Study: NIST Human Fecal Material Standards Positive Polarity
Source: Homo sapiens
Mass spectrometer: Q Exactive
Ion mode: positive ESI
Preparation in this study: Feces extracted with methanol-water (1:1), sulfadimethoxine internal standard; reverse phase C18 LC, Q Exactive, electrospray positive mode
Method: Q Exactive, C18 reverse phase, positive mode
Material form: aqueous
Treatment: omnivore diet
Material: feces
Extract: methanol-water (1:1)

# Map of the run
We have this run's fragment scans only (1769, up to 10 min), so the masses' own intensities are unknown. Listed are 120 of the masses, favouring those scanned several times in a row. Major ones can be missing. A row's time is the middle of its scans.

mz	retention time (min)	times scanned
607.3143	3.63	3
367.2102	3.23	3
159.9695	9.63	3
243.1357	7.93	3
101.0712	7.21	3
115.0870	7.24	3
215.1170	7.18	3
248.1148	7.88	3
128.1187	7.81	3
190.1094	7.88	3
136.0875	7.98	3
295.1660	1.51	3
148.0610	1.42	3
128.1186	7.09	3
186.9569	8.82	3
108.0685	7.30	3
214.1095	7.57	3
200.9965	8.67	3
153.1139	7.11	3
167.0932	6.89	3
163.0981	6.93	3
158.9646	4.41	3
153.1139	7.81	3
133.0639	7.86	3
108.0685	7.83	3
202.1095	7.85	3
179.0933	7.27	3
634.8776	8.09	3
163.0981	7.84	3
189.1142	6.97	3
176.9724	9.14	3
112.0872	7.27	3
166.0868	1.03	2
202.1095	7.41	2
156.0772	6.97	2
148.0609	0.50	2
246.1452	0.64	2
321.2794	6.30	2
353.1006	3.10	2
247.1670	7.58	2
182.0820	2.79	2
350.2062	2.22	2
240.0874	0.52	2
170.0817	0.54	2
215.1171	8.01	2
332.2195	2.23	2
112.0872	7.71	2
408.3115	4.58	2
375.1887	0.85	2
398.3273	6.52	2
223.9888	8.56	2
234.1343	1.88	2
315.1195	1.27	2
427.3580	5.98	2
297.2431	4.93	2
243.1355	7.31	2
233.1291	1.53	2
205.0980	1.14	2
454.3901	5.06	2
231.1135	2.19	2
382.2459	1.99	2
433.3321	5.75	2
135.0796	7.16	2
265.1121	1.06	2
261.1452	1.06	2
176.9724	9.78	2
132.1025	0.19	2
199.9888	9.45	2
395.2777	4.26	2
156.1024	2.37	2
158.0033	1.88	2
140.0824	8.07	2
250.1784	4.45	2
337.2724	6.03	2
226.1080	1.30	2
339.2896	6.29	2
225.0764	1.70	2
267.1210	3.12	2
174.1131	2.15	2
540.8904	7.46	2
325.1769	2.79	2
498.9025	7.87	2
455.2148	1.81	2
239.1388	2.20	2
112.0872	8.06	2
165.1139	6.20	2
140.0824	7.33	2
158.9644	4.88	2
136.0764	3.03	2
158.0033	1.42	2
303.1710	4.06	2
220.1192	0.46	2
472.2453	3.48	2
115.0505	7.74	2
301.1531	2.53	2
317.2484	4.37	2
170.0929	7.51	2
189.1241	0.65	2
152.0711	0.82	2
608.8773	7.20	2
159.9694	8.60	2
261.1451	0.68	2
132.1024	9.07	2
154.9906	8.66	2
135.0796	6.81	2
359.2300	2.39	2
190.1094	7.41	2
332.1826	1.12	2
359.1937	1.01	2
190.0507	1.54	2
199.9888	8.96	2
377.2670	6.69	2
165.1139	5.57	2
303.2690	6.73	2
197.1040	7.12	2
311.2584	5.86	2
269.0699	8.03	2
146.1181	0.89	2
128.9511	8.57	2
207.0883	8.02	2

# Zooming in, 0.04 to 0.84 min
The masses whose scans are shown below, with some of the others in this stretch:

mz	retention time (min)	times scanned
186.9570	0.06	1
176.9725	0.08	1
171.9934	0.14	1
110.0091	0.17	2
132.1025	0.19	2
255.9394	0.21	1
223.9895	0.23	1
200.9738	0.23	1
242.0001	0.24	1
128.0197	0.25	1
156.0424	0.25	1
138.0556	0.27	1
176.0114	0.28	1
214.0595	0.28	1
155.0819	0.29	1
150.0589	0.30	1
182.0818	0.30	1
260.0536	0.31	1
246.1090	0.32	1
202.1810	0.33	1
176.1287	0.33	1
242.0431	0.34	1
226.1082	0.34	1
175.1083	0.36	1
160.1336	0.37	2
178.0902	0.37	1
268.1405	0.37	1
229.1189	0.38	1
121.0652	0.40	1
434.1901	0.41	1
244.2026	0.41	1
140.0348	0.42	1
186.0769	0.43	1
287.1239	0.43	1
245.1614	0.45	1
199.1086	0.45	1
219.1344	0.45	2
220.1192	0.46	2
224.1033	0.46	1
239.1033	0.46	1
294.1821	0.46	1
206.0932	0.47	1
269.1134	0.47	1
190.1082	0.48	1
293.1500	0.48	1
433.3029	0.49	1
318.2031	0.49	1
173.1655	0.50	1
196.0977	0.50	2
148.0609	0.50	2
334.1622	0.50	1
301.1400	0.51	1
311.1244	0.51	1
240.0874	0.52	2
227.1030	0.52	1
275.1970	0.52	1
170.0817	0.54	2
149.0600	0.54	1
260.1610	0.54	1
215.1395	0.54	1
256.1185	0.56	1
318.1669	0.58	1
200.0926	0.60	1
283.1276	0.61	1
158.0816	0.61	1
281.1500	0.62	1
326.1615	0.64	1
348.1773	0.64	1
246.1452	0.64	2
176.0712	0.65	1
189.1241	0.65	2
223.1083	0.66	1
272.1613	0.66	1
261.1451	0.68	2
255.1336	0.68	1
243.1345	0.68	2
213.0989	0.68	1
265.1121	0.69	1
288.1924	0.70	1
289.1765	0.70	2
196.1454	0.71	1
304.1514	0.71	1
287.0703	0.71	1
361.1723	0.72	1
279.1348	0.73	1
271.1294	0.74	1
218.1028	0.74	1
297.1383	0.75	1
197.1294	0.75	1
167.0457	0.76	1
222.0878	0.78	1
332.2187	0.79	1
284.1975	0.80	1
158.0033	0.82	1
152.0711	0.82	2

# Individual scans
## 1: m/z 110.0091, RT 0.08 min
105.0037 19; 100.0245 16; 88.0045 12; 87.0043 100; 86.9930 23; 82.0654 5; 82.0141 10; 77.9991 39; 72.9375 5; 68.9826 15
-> Reads as magnesium adduct ion (MgC3H4NO2+). (p = 0.96)

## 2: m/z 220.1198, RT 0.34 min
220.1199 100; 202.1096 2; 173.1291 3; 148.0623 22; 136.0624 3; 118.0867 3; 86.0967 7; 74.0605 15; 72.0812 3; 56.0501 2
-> Tentative composition C10H14N5O+. (p = 0.81).
Annotated peaks: 220.1199 C10H14N5O+ precursor; 202.1096 C10H12N5+ (H2O lost); 148.0623 C6H6N5+ (C4H8O lost); 136.0624 C5H6N5+ (C5H8O lost); 74.0605 C3H8NO+; 72.0812 C4H10N+; 56.0501 C3H6N+

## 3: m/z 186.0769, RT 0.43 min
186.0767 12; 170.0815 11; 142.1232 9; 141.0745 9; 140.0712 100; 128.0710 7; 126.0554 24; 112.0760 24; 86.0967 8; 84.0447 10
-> Ion formula C8H12NO4+; adduct and structure open. (p = 1.00).
Annotated peaks: 186.0767 C8H12NO4+ precursor; 140.0712 C7H10NO2+ (CH2O2 lost); 128.0710 C6H10NO2+ (C2H2O2 lost); 126.0554 C6H8NO2+ (C2H4O2 lost); 112.0760 C6H10NO+ (C2H2O3 lost); 86.0967 C5H12N+ (C3O4 lost); 84.0447 C4H6NO+

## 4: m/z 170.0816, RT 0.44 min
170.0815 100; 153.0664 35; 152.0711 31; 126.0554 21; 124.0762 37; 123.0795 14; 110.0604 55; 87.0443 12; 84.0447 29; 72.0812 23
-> Ion formula C8H12NO3+; adduct and structure open. (p = 0.99).
Annotated peaks: 170.0815 C8H12NO3+ precursor; 152.0711 C8H10NO2+ (H2O lost); 126.0554 C6H8NO2+ (C2H4O lost); 124.0762 C7H10NO+ (CH2O2 lost); 110.0604 C6H8NO+ (C2H4O2 lost); 87.0443 C4H7O2+ (C4H5NO lost); 84.0447 C4H6NO+ (C4H6O2 lost); 72.0812 C4H10N+ (C4H2O3 lost)

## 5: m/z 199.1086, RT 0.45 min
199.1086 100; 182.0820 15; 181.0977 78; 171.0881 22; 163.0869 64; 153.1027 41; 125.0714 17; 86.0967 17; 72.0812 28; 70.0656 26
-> C9H15N2O3+; most likely C9H14N2O3 as [M+H]+. No structure assigned. (p = 0.90).
Possible structures for C9H14N2O3 [M+H]+ (probability): 2-Methyl-3-(2',3',4'-trihydroxybutyl)pyrazine, Cc1nccnc1CC(O)C(O)CO (0.08); 4-(6-methylpyrazin-2-yl)butane-1,2,3-triol, Cc1cncc(CC(O)C(O)CO)n1 (0.04); none of these (0.88)
Annotated peaks: 199.1086 C9H15N2O3+ precursor; 182.0820 C9H12NO3+ (NH3 lost); 181.0977 C9H13N2O2+ (H2O lost); 163.0869 C9H11N2O+ (2 H2O lost); 153.1027 C8H13N2O+ (CH2O2 lost); 125.0714 C6H9N2O+ (C3H6O2 lost); 86.0967 C5H12N+; 72.0812 C4H10N+; 70.0656 C4H8N+

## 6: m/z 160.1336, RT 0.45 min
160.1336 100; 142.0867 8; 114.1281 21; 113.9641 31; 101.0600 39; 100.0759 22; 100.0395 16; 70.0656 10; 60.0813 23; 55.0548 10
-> Ion formula C8H18NO2+; adduct and structure open. (p = 0.99).
Annotated peaks: 160.1336 C8H18NO2+ precursor; 114.1281 C7H16N+ (CH2O2 lost); 101.0600 C5H9O2+ (C3H9N lost); 100.0759 C5H10NO+ (C3H8O lost); 70.0656 C4H8N+ (C4H10O2 lost); 60.0813 C3H10N+; 55.0548 C4H7+

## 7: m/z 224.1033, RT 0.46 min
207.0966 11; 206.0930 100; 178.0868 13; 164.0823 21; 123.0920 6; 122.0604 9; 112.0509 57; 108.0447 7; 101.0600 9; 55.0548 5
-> C10H14N3O3+; most likely C10H13N3O3 as [M+H]+. No structure assigned. (p = 0.81).
Annotated peaks: 206.0930 C10H12N3O2+ (H2O lost); 164.0823 C8H10N3O+ (C2H4O2 lost); 123.0920 C7H11N2+; 122.0604 C7H8NO+; 112.0509 C4H6N3O+; 108.0447 C6H6NO+; 101.0600 C5H9O2+; 55.0548 C4H7+

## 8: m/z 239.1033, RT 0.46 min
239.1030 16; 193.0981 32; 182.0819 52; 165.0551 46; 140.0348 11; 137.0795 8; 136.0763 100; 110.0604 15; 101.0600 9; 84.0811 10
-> Formula C11H14N2O4, ion [M+H]+. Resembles Gly-Tyr (NCC(=O)NC(Cc1ccc(O)cc1)C(=O)O) but not peak for peak; possibly an isomer.
Annotated peaks: 239.1030 C11H15N2O4+ precursor; 193.0981 C10H13N2O2+ (CH2O2 lost); 182.0819 C9H12NO3+ (C2H3NO lost); 165.0551 C9H9O3+ (C2H6N2O lost); 140.0348 C6H6NO3+ (C5H9NO lost); 136.0763 C8H10NO+; 84.0811 C5H10N+

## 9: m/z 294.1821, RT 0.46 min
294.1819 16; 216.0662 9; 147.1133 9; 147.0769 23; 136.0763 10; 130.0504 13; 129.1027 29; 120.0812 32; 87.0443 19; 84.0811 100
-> Ion formula C15H24N3O3+; adduct and structure open. (p = 1.00). Class: Carboxylic acids and derivatives.
Annotated peaks: 294.1819 C15H24N3O3+ precursor; 147.1133 C6H15N2O2+; 147.0769 C5H11N2O3+; 136.0763 C8H10NO+; 130.0504 C5H8NO3+; 129.1027 C6H13N2O+; 120.0812 C8H10N+; 87.0443 C4H7O2+; 84.0811 C5H10N+

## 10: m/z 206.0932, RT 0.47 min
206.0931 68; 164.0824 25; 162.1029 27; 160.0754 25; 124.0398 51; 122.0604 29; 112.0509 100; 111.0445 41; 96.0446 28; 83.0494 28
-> Comes out with scan 7, and together they fit one molecule, C10H13N3O3, as [M+H]+ there and [M+H-H2O]+ here. So this ion is probably C10H12N3O2+.
Annotated peaks: 206.0931 C10H12N3O2+ precursor; 164.0824 C8H10N3O+ (C2H2O lost); 162.1029 C9H12N3+ (CO2 lost); 124.0398 C6H6NO2+ (C4H6N2 lost); 122.0604 C7H8NO+ (C3H4N2O lost); 112.0509 C4H6N3O+ (C6H6O lost); 111.0445 C6H7O2+ (C4H5N3 lost); 96.0446 C5H6NO+; 83.0494 C5H7O+

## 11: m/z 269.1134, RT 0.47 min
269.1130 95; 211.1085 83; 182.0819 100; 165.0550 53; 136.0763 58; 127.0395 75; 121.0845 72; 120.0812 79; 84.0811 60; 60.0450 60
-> Ion formula C12H17N2O5+; adduct and structure open. (p = 1.00). Class: Carboxylic acids and derivatives.
Annotated peaks: 269.1130 C12H17N2O5+ precursor; 211.1085 C10H15N2O3+ (C2H2O2 lost); 182.0819 C9H12NO3+ (C3H5NO2 lost); 165.0550 C9H9O3+; 136.0763 C8H10NO+; 127.0395 C6H7O3+; 120.0812 C8H10N+; 84.0811 C5H10N+; 60.0450 C2H6NO+

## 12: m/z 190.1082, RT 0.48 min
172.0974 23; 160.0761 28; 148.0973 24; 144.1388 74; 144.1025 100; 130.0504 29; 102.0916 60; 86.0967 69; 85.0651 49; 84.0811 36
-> Ion formula C8H16NO4+; adduct and structure open. (p = 1.00). Class: Carboxylic acids and derivatives.
Annotated peaks: 172.0974 C8H14NO3+ (H2O lost); 148.0973 C6H14NO3+ (C2H2O lost); 144.1025 C7H14NO2+ (CH2O2 lost); 130.0504 C5H8NO3+ (C3H8O lost); 102.0916 C5H12NO+ (C3H4O3 lost); 86.0967 C5H12N+; 85.0651 C5H9O+; 84.0811 C5H10N+

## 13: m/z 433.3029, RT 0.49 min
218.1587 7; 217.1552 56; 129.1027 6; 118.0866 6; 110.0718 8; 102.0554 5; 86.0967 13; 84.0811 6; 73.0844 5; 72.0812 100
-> Ion formula C20H41N4O6+; adduct and structure open. (p = 1.00). Class: Carboxylic acids and derivatives.
Annotated peaks: 217.1552 C10H21N2O3+; 129.1027 C6H13N2O+; 118.0866 C5H12NO2+; 110.0718 C5H8N3+; 102.0554 C4H8NO2+; 86.0967 C5H12N+; 84.0811 C5H10N+; 72.0812 C4H10N+

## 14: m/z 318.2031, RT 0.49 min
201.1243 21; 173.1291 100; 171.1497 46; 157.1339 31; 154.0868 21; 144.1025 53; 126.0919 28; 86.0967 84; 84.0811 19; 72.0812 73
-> C14H28N3O5+; most likely C14H27N3O5 as [M+H]+. No structure assigned. (p = 0.96). Class: Polypeptides.
Annotated peaks: 201.1243 C9H17N2O3+; 173.1291 C8H17N2O2+; 171.1497 C9H19N2O+; 157.1339 C8H17N2O+; 154.0868 C8H12NO2+; 144.1025 C7H14NO2+; 126.0919 C7H12NO+; 86.0967 C5H12N+; 84.0811 C5H10N+; 72.0812 C4H10N+

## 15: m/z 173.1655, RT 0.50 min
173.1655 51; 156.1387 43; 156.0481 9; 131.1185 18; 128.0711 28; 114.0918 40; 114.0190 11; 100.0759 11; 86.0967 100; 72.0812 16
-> C9H21N2O+; most likely C9H20N2O as [M+H]+. No structure assigned. (p = 0.97). Class: Carboximidic acids and derivatives.
Annotated peaks: 173.1655 C9H21N2O+ precursor; 156.1387 C9H18NO+ (NH3 lost); 131.1185 C6H15N2O+ (C3H6 lost); 114.0918 C6H12NO+ (C3H9N lost); 100.0759 C5H10NO+ (C4H11N lost); 86.0967 C5H12N+ (C4H9NO lost); 72.0812 C4H10N+

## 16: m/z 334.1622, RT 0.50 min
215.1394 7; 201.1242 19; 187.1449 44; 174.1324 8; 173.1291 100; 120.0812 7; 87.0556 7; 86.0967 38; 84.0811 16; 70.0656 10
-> C13H24N3O7+; most likely C13H23N3O7 as [M+H]+. No structure assigned. (p = 0.97).
Annotated peaks: 215.1394 C10H19N2O3+; 201.1242 C9H17N2O3+; 187.1449 C9H19N2O2+; 173.1291 C8H17N2O2+; 120.0812 C8H10N+; 87.0556 C3H7N2O+; 86.0967 C5H12N+; 84.0811 C5H10N+; 70.0656 C4H8N+

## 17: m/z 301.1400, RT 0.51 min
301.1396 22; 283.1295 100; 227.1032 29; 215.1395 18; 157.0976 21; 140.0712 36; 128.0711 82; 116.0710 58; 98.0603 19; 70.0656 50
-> C13H21N2O6+; most likely C13H20N2O6 as [M+H]+. No structure assigned. (p = 0.81).
Annotated peaks: 301.1396 C13H21N2O6+ precursor; 283.1295 C13H19N2O5+ (H2O lost); 227.1032 C10H15N2O4+ (C3H6O2 lost); 215.1395 C10H19N2O3+ (C3H2O3 lost); 157.0976 C7H13N2O2+; 140.0712 C7H10NO2+; 128.0711 C6H10NO2+; 116.0710 C5H10NO2+; 98.0603 C5H8NO+; 70.0656 C4H8N+

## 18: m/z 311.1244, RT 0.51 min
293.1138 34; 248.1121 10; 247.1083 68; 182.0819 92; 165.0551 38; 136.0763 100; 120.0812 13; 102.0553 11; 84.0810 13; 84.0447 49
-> [M+H]+ of alpha-Glutamyl-Tyrosine (C14H18N2O6); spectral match. NC(CCC(=O)O)C(=O)NC(Cc1ccc(O)cc1)C(=O)O.
Annotated peaks: 293.1138 C14H17N2O5+ (H2O lost); 247.1083 C13H15N2O3+ (CH2O2 + H2O lost); 182.0819 C9H12NO3+ (*NC(Cc1ccc(O)cc1)C(=O)O); 165.0551 C9H9O3+ (*C(Cc1ccc(O)cc1)C(=O)O); 136.0763 C8H10NO+ tyrosine immonium; 120.0812 C8H10N+ phenylalanine immonium; 102.0553 C4H8NO2+ (*C(N)CCC(=O)O); 84.0810 C5H10N+; 84.0447 C4H6NO+

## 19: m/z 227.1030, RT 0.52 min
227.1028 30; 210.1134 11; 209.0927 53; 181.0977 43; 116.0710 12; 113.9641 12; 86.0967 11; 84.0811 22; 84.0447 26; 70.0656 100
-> Ion formula C10H15N2O4+; adduct and structure open. (p = 1.00).
Annotated peaks: 227.1028 C10H15N2O4+ precursor; 209.0927 C10H13N2O3+ (H2O lost); 181.0977 C9H13N2O2+ (CH2O2 lost); 116.0710 C5H10NO2+; 86.0967 C5H12N+; 84.0811 C5H10N+; 84.0447 C4H6NO+; 70.0656 C4H8N+

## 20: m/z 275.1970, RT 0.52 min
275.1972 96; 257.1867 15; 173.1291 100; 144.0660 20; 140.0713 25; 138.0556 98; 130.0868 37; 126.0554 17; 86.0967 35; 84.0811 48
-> C13H27N2O4+; most likely C13H26N2O4 as [M+H]+. No structure assigned. (p = 0.92).
Annotated peaks: 275.1972 C13H27N2O4+ precursor; 257.1867 C13H25N2O3+ (H2O lost); 173.1291 C8H17N2O2+; 144.0660 C6H10NO3+; 140.0713 C7H10NO2+; 138.0556 C7H8NO2+; 130.0868 C6H12NO2+; 126.0554 C6H8NO2+; 86.0967 C5H12N+; 84.0811 C5H10N+

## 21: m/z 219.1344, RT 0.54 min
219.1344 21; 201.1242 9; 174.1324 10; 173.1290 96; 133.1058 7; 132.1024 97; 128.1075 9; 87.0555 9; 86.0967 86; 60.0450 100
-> Putatively Serylleucine (C9H18N2O4, [M+H]+): CC(C)CC(NC(=O)C(N)CO)C(=O)O Ambiguous: Ser-Ile (CCC(C)C(NC(=O)C(N)CO)C(=O)O) fits too. Compound class: Organic acids and derivatives > Carboxylic acids and derivatives.
Annotated peaks: 219.1344 C9H19N2O4+ precursor; 201.1242 C9H17N2O3+ (H2O lost); 173.1290 C8H17N2O2+ (CH2O2 lost); 132.1024 C6H14NO2+ (C3H5NO2 lost); 128.1075 C7H14NO+ (C2H5NO3 lost); 87.0555 C3H7N2O+; 86.0967 C5H12N+; 60.0450 C2H6NO+

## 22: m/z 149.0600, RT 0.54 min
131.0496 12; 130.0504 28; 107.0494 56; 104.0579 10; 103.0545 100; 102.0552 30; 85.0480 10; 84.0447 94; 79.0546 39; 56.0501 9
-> C9H9O2+; most likely C9H8O2 as [M+H]+. No structure assigned. (p = 0.99).
Annotated peaks: 131.0496 C9H7O+ (H2O lost); 107.0494 C7H7O+ (C2H2O lost); 103.0545 C8H7+ (CH2O2 lost); 79.0546 C6H7+ (C3H2O2 lost)

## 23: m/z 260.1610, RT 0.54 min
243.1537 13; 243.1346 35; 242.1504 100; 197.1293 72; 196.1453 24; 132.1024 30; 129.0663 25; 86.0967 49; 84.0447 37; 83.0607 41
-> C11H22N3O4+; most likely C11H21N3O4 as [M+H]+. No structure assigned. (p = 1.00). Class: Carboxylic acids and derivatives.
Possible structures for C11H21N3O4 [M+H]+ (probability): Gln-Ile, CCC(C)C(NC(=O)C(N)CCC(N)=O)C(=O)O (0.10); Gln-Leu, CC(C)CC(NC(=O)C(N)CCC(N)=O)C(=O)O (0.06); none of these (0.84)
Annotated peaks: 243.1346 C11H19N2O4+ (NH3 lost); 242.1504 C11H20N3O3+ (H2O lost); 197.1293 C10H17N2O2+ (CH5NO2 lost); 196.1453 C10H18N3O+ (CH2O2 + H2O lost); 132.1024 C6H14NO2+; 129.0663 C5H9N2O2+; 86.0967 C5H12N+; 84.0447 C4H6NO+; 83.0607 C4H7N2+

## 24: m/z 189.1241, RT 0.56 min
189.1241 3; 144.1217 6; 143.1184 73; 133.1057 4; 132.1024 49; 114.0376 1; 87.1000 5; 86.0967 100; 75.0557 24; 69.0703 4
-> C8H17N2O3+; most likely C8H16N2O3 as [M+H]+. No structure assigned. (p = 0.96). Class: Carboxylic acids and derivatives.
Possible structures for C8H16N2O3 [M+H]+ (probability): Gly-Ile, CCC(C)C(NC(=O)CN)C(=O)O (0.15); Gly-Leu, CC(C)CC(NC(=O)CN)C(=O)O (0.12); none of these (0.73)
Annotated peaks: 189.1241 C8H17N2O3+ precursor; 143.1184 C7H15N2O+ (CH2O2 lost); 132.1024 C6H14NO2+ (C2H3NO lost); 86.0967 C5H12N+; 75.0557 C2H7N2O+; 69.0703 C5H9+

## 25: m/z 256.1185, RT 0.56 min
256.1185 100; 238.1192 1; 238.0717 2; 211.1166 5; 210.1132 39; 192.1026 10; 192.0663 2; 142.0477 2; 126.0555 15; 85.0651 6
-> C12H18NO5+; most likely C12H17NO5 as [M+H]+. No structure assigned. (p = 0.91). Class: Carboxylic acids and derivatives.
Annotated peaks: 256.1185 C12H18NO5+ precursor; 210.1132 C11H16NO3+ (CH2O2 lost); 192.1026 C11H14NO2+ (CH2O2 + H2O lost); 192.0663 C10H10NO3+; 126.0555 C6H8NO2+; 85.0651 C5H9O+

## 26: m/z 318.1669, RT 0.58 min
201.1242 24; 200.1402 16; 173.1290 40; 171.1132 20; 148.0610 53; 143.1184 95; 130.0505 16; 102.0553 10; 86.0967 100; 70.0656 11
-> C13H24N3O6+; most likely C13H23N3O6 as [M+H]+. No structure assigned. (p = 0.97). Class: Polypeptides.
Annotated peaks: 201.1242 C9H17N2O3+; 200.1402 C9H18N3O2+; 173.1290 C8H17N2O2+; 171.1132 C8H15N2O2+; 148.0610 C5H10NO4+; 143.1184 C7H15N2O+; 130.0505 C5H8NO3+; 102.0553 C4H8NO2+; 86.0967 C5H12N+; 70.0656 C4H8N+

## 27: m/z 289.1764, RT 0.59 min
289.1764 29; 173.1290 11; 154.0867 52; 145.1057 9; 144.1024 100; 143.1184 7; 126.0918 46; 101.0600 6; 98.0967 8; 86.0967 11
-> C13H25N2O5+; most likely C13H24N2O5 as [M+H]+. No structure assigned. (p = 0.96). Class: Carboxylic acids and derivatives.
Annotated peaks: 289.1764 C13H25N2O5+ precursor; 173.1290 C8H17N2O2+; 154.0867 C8H12NO2+; 144.1024 C7H14NO2+; 143.1184 C7H15N2O+; 126.0918 C7H12NO+; 101.0600 C5H9O2+; 98.0967 C6H12N+; 86.0967 C5H12N+

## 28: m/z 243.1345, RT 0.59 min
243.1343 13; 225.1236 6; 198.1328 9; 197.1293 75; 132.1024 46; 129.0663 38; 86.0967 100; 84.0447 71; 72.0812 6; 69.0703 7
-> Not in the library, but it fragments like Pyroglutamylvaline (CC(C)C(NC(=O)C1CCC(=O)N1)C(=O)O) offset by +14.0157 = +CH2. Formula C11H18N2O4, [M+H]+. Most simply one more CH2 (methylated form or homolog), position undetermined. The scaffold is a hypothesis.
Annotated peaks: 243.1343 C11H19N2O4+ precursor; 225.1236 C11H17N2O3+ (H2O lost); 197.1293 C10H17N2O2+ (CH2O2 lost); 132.1024 C6H14NO2+; 129.0663 C5H9N2O2+; 86.0967 C5H12N+; 84.0447 C4H6NO+; 72.0812 C4H10N+; 69.0703 C5H9+

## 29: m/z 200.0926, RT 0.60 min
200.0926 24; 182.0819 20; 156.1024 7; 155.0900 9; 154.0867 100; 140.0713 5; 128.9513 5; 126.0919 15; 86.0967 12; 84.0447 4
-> Tentative composition C9H14NO4+. (p = 0.89).
Annotated peaks: 200.0926 C9H14NO4+ precursor; 182.0819 C9H12NO3+ (H2O lost); 156.1024 C8H14NO2+ (CO2 lost); 154.0867 C8H12NO2+ (CH2O2 lost); 140.0713 C7H10NO2+ (C2H4O2 lost); 126.0919 C7H12NO+ (C2H2O3 lost); 86.0967 C5H12N+; 84.0447 C4H6NO+

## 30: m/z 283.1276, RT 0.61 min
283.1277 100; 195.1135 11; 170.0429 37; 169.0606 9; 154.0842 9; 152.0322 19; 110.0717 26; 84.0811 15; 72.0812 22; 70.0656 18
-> C11H20N2NaO5+; most likely C11H20N2O5 as [M+Na]+. No structure assigned. (p = 0.91). Class: Carboxylic acids and derivatives.
Annotated peaks: 283.1277 C11H20N2NaO5+ precursor; 195.1135 C10H15N2O2+; 170.0429 C5H9NNaO4+; 169.0606 C7H9N2O3+; 154.0842 C6H13NNaO2+; 152.0322 C5H7NNaO3+; 84.0811 C5H10N+; 72.0812 C4H10N+; 70.0656 C4H8N+

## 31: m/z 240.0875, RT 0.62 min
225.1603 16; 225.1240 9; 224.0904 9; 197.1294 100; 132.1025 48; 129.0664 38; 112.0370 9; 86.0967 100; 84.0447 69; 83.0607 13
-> Small ions: 129.0664 C5H9N2O2+, 86.0967 C5H12N+, 84.0447 C4H6NO+, 83.0607 C4H7N2+. No formula scored well. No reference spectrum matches.

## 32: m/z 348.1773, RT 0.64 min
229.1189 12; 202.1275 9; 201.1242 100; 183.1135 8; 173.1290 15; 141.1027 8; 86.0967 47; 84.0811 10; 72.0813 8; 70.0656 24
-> C14H26N3O7+; most likely C14H25N3O7 as [M+H]+. No structure assigned. (p = 0.96).
Possible structures for C14H25N3O7 [M+H]+ (probability): Asp-Leu-Thr, CC(C)CC(NC(=O)C(N)CC(=O)O)C(=O)NC(C(=O)O)C(C)O (0.13); Asp-Ile-Thr, CCC(C)C(NC(=O)C(N)CC(=O)O)C(=O)NC(C(=O)O)C(C)O (0.07); none of these (0.80)
Annotated peaks: 229.1189 C10H17N2O4+; 201.1242 C9H17N2O3+; 183.1135 C9H15N2O2+; 173.1290 C8H17N2O2+; 141.1027 C7H13N2O+; 86.0967 C5H12N+; 84.0811 C5H10N+; 72.0813 C4H10N+; 70.0656 C4H8N+

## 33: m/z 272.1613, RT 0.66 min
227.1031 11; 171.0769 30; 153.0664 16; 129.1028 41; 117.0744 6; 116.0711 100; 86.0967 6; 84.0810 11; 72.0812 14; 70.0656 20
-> C12H22N3O4+; most likely C12H21N3O4 as [M+H]+. No structure assigned. (p = 0.99). Class: Carboxylic acids and derivatives.
Possible structures for C12H21N3O4 [M+H]+ (probability): Gly-Val-Pro, CC(C)C(NC(=O)CN)C(=O)N1CCCC1C(=O)O (0.13); CCC(C)C(NC(N)=O)C(=O)N1CCCC1C(=O)O (in silico) (0.04); none of these (0.83)
Annotated peaks: 227.1031 C10H15N2O4+ (C2H7N lost); 171.0769 C7H11N2O3+; 153.0664 C7H9N2O2+; 129.1028 C6H13N2O+; 116.0711 C5H10NO2+; 86.0967 C5H12N+; 84.0810 C5H10N+; 72.0812 C4H10N+; 70.0656 C4H8N+

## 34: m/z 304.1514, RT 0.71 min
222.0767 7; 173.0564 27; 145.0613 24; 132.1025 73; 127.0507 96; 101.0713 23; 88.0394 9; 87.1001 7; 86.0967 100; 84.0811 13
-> C12H22N3O6+; most likely C12H21N3O6 as [M+H]+. No structure assigned. (p = 0.96).
Possible structures for C12H21N3O6 [M+H]+ (probability): Gly-Asp-Leu, CC(C)CC(NC(=O)C(CC(=O)O)NC(=O)CN)C(=O)O (0.11); Gly-Asp-Ile, CCC(C)C(NC(=O)C(CC(=O)O)NC(=O)CN)C(=O)O (0.11); none of these (0.78)
Annotated peaks: 222.0767 C11H12NO4+; 173.0564 C6H9N2O4+; 145.0613 C5H9N2O3+; 132.1025 C6H14NO2+; 127.0507 C5H7N2O2+; 101.0713 C4H9N2O+; 88.0394 C3H6NO2+; 86.0967 C5H12N+; 84.0811 C5H10N+

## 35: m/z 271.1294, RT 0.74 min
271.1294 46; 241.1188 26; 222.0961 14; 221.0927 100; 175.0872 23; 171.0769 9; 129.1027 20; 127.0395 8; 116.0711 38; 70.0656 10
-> C12H19N2O5+; most likely C12H18N2O5 as [M+H]+. No structure assigned. (p = 0.81).
Annotated peaks: 271.1294 C12H19N2O5+ precursor; 241.1188 C11H17N2O4+ (CH2O lost); 221.0927 C11H13N2O3+; 175.0872 C10H11N2O+; 171.0769 C7H11N2O3+; 129.1027 C6H13N2O+; 127.0395 C6H7O3+; 116.0711 C5H10NO2+; 70.0656 C4H8N+

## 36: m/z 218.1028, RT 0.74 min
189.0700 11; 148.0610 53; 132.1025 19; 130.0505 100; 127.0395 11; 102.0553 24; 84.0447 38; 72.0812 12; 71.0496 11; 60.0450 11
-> C9H16NO5+; most likely C9H15NO5 as [M+H]+. No structure assigned. (p = 0.93). Class: Carboxylic acids and derivatives.
Possible structures for C9H15NO5 [M+H]+ (probability): 2-(butanoylamino)pentanedioic acid, CCCC(=O)NC(CCC(=O)O)C(=O)O (0.41); none of these (0.59)
Annotated peaks: 148.0610 C5H10NO4+ (C4H6O lost); 132.1025 C6H14NO2+ (C3H2O3 lost); 130.0505 C5H8NO3+ (C4H8O2 lost); 127.0395 C6H7O3+ (C3H9NO2 lost); 102.0553 C4H8NO2+; 84.0447 C4H6NO+; 72.0812 C4H10N+; 71.0496 C4H7O+; 60.0450 C2H6NO+

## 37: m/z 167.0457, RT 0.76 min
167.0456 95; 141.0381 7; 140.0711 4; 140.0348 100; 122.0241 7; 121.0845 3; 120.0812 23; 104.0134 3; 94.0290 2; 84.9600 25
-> C7H7N2O3+; most likely C7H6N2O3 as [M+H]+. No structure assigned. (p = 0.97). Class: Pyridines and derivatives.
Possible structures for C7H6N2O3 [M+H]+ (probability): 6-carbamoylpyridine-2-carboxylic acid, NC(=O)c1cccc(C(=O)O)n1 (0.12); 2-carbamoylpyridine-4-carboxylic acid, NC(=O)c1cc(C(=O)O)ccn1 (0.08); none of these (0.80)
Annotated peaks: 167.0456 C7H7N2O3+ precursor; 140.0348 C6H6NO3+ (HCN lost); 122.0241 C6H4NO2+ (CH3NO lost)

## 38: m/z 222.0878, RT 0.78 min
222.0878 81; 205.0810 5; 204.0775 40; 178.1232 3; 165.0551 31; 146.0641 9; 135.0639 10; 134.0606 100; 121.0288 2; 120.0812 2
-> Ion formula C10H12N3O3+; adduct and structure open. (p = 0.94).
Possible structures for C10H11N3O3 [M+H]+ (probability): phorbatopsin B, NC1=NC(=O)C(C(O)c2ccc(O)cc2)N1 (0.17); CN1C(=Cc2ccc(CO)o2)C(=O)N=C1N (in silico) (0.03); none of these (0.80)
Annotated peaks: 222.0878 C10H12N3O3+ precursor; 204.0775 C10H10N3O2+ (H2O lost); 165.0551 C9H9O3+ (CH3N3 lost); 134.0606 C8H8NO+ (C2H4N2O2 lost)

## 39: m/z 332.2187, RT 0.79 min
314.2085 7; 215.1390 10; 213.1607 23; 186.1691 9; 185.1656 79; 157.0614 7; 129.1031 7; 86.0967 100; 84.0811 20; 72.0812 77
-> C15H30N3O5+; most likely C15H29N3O5 as [M+H]+. No structure assigned. (p = 0.97).
Possible structures for C15H29N3O5 [M+H]+ (probability): Leu-Val-Thr, CC(C)CC(N)C(=O)NC(C(=O)NC(C(=O)O)C(C)O)C(C)C (0.09); Ile-Val-Thr, CCC(C)C(N)C(=O)NC(C(=O)NC(C(=O)O)C(C)O)C(C)C (0.03); none of these (0.88)
Annotated peaks: 314.2085 C15H28N3O4+ (H2O lost); 215.1390 C10H19N2O3+; 213.1607 C11H21N2O2+; 185.1656 C10H21N2O+; 157.0614 C6H9N2O3+; 129.1031 C6H13N2O+; 86.0967 C5H12N+; 84.0811 C5H10N+; 72.0812 C4H10N+

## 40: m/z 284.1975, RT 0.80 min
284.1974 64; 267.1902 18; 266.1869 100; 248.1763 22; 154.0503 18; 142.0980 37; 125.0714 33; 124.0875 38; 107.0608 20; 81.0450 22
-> C14H26N3O3+; most likely C14H25N3O3 as [M+H]+. No structure assigned. (p = 0.87).
Possible structures for C14H25N3O3 [M+H]+ (probability): CCCCCC(O)CC(=O)NC(CO)Cc1cnc[nH]1 (in silico) (0.06); O=C(CCCCCCCO)NC(CO)Cc1cnc[nH]1 (in silico) (0.03); CCC(O)CCCCC(=O)NC(CO)Cc1cnc[nH]1 (in silico) (0.03); none of these (0.88)
Annotated peaks: 284.1974 C14H26N3O3+ precursor; 266.1869 C14H24N3O2+ (H2O lost); 248.1763 C14H22N3O+ (2 H2O lost); 154.0503 C7H8NO3+; 142.0980 C6H12N3O+; 125.0714 C6H9N2O+; 124.0875 C6H10N3+; 107.0608 C6H7N2+; 81.0450 C4H5N2+

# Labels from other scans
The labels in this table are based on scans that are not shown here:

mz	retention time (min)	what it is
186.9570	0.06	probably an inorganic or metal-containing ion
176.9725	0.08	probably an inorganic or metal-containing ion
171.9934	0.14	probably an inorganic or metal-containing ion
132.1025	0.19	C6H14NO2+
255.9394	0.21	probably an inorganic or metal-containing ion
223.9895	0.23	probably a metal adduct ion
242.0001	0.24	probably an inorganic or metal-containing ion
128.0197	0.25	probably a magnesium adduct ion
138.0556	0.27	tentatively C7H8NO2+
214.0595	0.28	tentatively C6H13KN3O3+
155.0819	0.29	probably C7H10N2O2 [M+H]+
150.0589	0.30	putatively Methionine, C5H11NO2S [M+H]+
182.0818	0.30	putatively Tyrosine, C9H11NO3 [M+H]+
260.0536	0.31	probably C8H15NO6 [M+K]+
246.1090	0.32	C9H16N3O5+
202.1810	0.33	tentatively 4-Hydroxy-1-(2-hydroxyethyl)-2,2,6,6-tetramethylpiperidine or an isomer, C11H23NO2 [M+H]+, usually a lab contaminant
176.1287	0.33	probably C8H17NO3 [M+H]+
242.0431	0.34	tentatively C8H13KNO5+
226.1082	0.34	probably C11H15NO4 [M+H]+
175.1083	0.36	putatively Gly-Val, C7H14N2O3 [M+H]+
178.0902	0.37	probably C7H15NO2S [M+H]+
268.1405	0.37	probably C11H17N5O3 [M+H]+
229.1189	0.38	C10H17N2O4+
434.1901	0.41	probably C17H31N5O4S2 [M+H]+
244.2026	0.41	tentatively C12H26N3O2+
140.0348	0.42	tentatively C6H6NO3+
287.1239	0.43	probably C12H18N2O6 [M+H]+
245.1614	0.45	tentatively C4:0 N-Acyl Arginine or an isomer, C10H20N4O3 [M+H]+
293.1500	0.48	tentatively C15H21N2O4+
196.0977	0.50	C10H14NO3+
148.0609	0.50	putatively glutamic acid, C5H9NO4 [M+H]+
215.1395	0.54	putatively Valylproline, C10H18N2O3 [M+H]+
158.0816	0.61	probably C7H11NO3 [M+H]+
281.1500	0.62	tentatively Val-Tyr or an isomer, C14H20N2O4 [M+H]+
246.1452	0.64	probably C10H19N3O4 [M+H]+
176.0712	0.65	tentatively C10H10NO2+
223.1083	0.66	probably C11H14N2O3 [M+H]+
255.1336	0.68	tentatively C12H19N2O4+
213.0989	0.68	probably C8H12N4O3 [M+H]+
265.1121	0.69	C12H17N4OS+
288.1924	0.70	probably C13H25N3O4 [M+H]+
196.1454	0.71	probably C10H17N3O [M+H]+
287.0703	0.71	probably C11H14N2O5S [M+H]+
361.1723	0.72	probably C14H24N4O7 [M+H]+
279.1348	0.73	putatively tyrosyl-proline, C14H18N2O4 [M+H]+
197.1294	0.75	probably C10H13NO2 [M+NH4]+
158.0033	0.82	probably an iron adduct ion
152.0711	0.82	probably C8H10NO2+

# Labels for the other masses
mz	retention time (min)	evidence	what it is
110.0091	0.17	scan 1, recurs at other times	probably a magnesium adduct ion (perhaps background, or a peak's tail)
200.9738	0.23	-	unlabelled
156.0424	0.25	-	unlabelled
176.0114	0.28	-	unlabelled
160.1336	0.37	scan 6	C8H18NO2+
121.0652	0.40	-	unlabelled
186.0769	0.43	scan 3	C8H12NO4+
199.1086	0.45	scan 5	probably C9H14N2O3 [M+H]+
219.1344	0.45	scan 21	putatively Serylleucine or an isomer, C9H18N2O4 [M+H]+
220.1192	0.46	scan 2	tentatively C10H14N5O+
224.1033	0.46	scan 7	probably C10H13N3O3 [M+H]+
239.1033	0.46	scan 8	tentatively Gly-Tyr or an isomer, C11H14N2O4 [M+H]+
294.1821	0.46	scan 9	C15H24N3O3+
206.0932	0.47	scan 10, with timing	probably [M+H-H2O]+ of the molecule that gives 224.1033 (C10H13N3O3)
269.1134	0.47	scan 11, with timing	probably [M+H-H2O]+ of the molecule that gives 287.1239 (C12H18N2O6)
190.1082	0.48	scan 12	C8H16NO4+
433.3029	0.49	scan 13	C20H41N4O6+
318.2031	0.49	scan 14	probably C14H27N3O5 [M+H]+
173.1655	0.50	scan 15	probably C9H20N2O [M+H]+
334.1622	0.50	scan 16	probably C13H23N3O7 [M+H]+
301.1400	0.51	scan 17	probably C13H20N2O6 [M+H]+
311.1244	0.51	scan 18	putatively alpha-Glutamyl-Tyrosine, C14H18N2O6 [M+H]+
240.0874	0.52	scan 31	unlabelled
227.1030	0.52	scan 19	C10H15N2O4+
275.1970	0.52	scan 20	probably C13H26N2O4 [M+H]+
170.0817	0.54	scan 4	C8H12NO3+
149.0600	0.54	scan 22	probably C9H8O2 [M+H]+
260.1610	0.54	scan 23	probably C11H21N3O4 [M+H]+
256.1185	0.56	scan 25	probably C12H17NO5 [M+H]+
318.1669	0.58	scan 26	probably C13H23N3O6 [M+H]+
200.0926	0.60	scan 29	tentatively C9H14NO4+
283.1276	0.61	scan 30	probably C11H20N2O5 [M+Na]+
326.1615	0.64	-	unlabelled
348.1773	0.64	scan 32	probably C14H25N3O7 [M+H]+
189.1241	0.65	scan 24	probably C8H16N2O3 [M+H]+
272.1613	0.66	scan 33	probably C12H21N3O4 [M+H]+
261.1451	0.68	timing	probably [M+H]+ of the molecule that gives 283.1276 (C11H20N2O5)
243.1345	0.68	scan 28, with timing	probably [M+H-H2O]+ of the molecule that gives 283.1276 (C11H20N2O5)
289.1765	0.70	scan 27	probably C13H24N2O5 [M+H]+
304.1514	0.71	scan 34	probably C12H21N3O6 [M+H]+
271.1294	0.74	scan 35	probably C12H18N2O5 [M+H]+
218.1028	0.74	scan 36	probably C9H15NO5 [M+H]+
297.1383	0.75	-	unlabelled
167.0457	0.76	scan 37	probably C7H6N2O3 [M+H]+
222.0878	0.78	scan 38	C10H12N3O3+
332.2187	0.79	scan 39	probably C15H29N3O5 [M+H]+
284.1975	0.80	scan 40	probably C14H25N3O3 [M+H]+

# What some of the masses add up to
- At 0.43 min, 2 masses probably come from one molecule, C12H18N2O6: 287.1239 [M+H]+ and 269.1134 [M+H-H2O]+.
- At 0.46 min, 2 masses probably come from one molecule, C10H13N3O3: 224.1033 [M+H]+ and 206.0932 [M+H-H2O]+.
- At 0.61 min, 3 masses probably come from one molecule, C11H20N2O5: 283.1276 [M+Na]+, 261.1451 [M+H]+ and 243.1345 [M+H-H2O]+.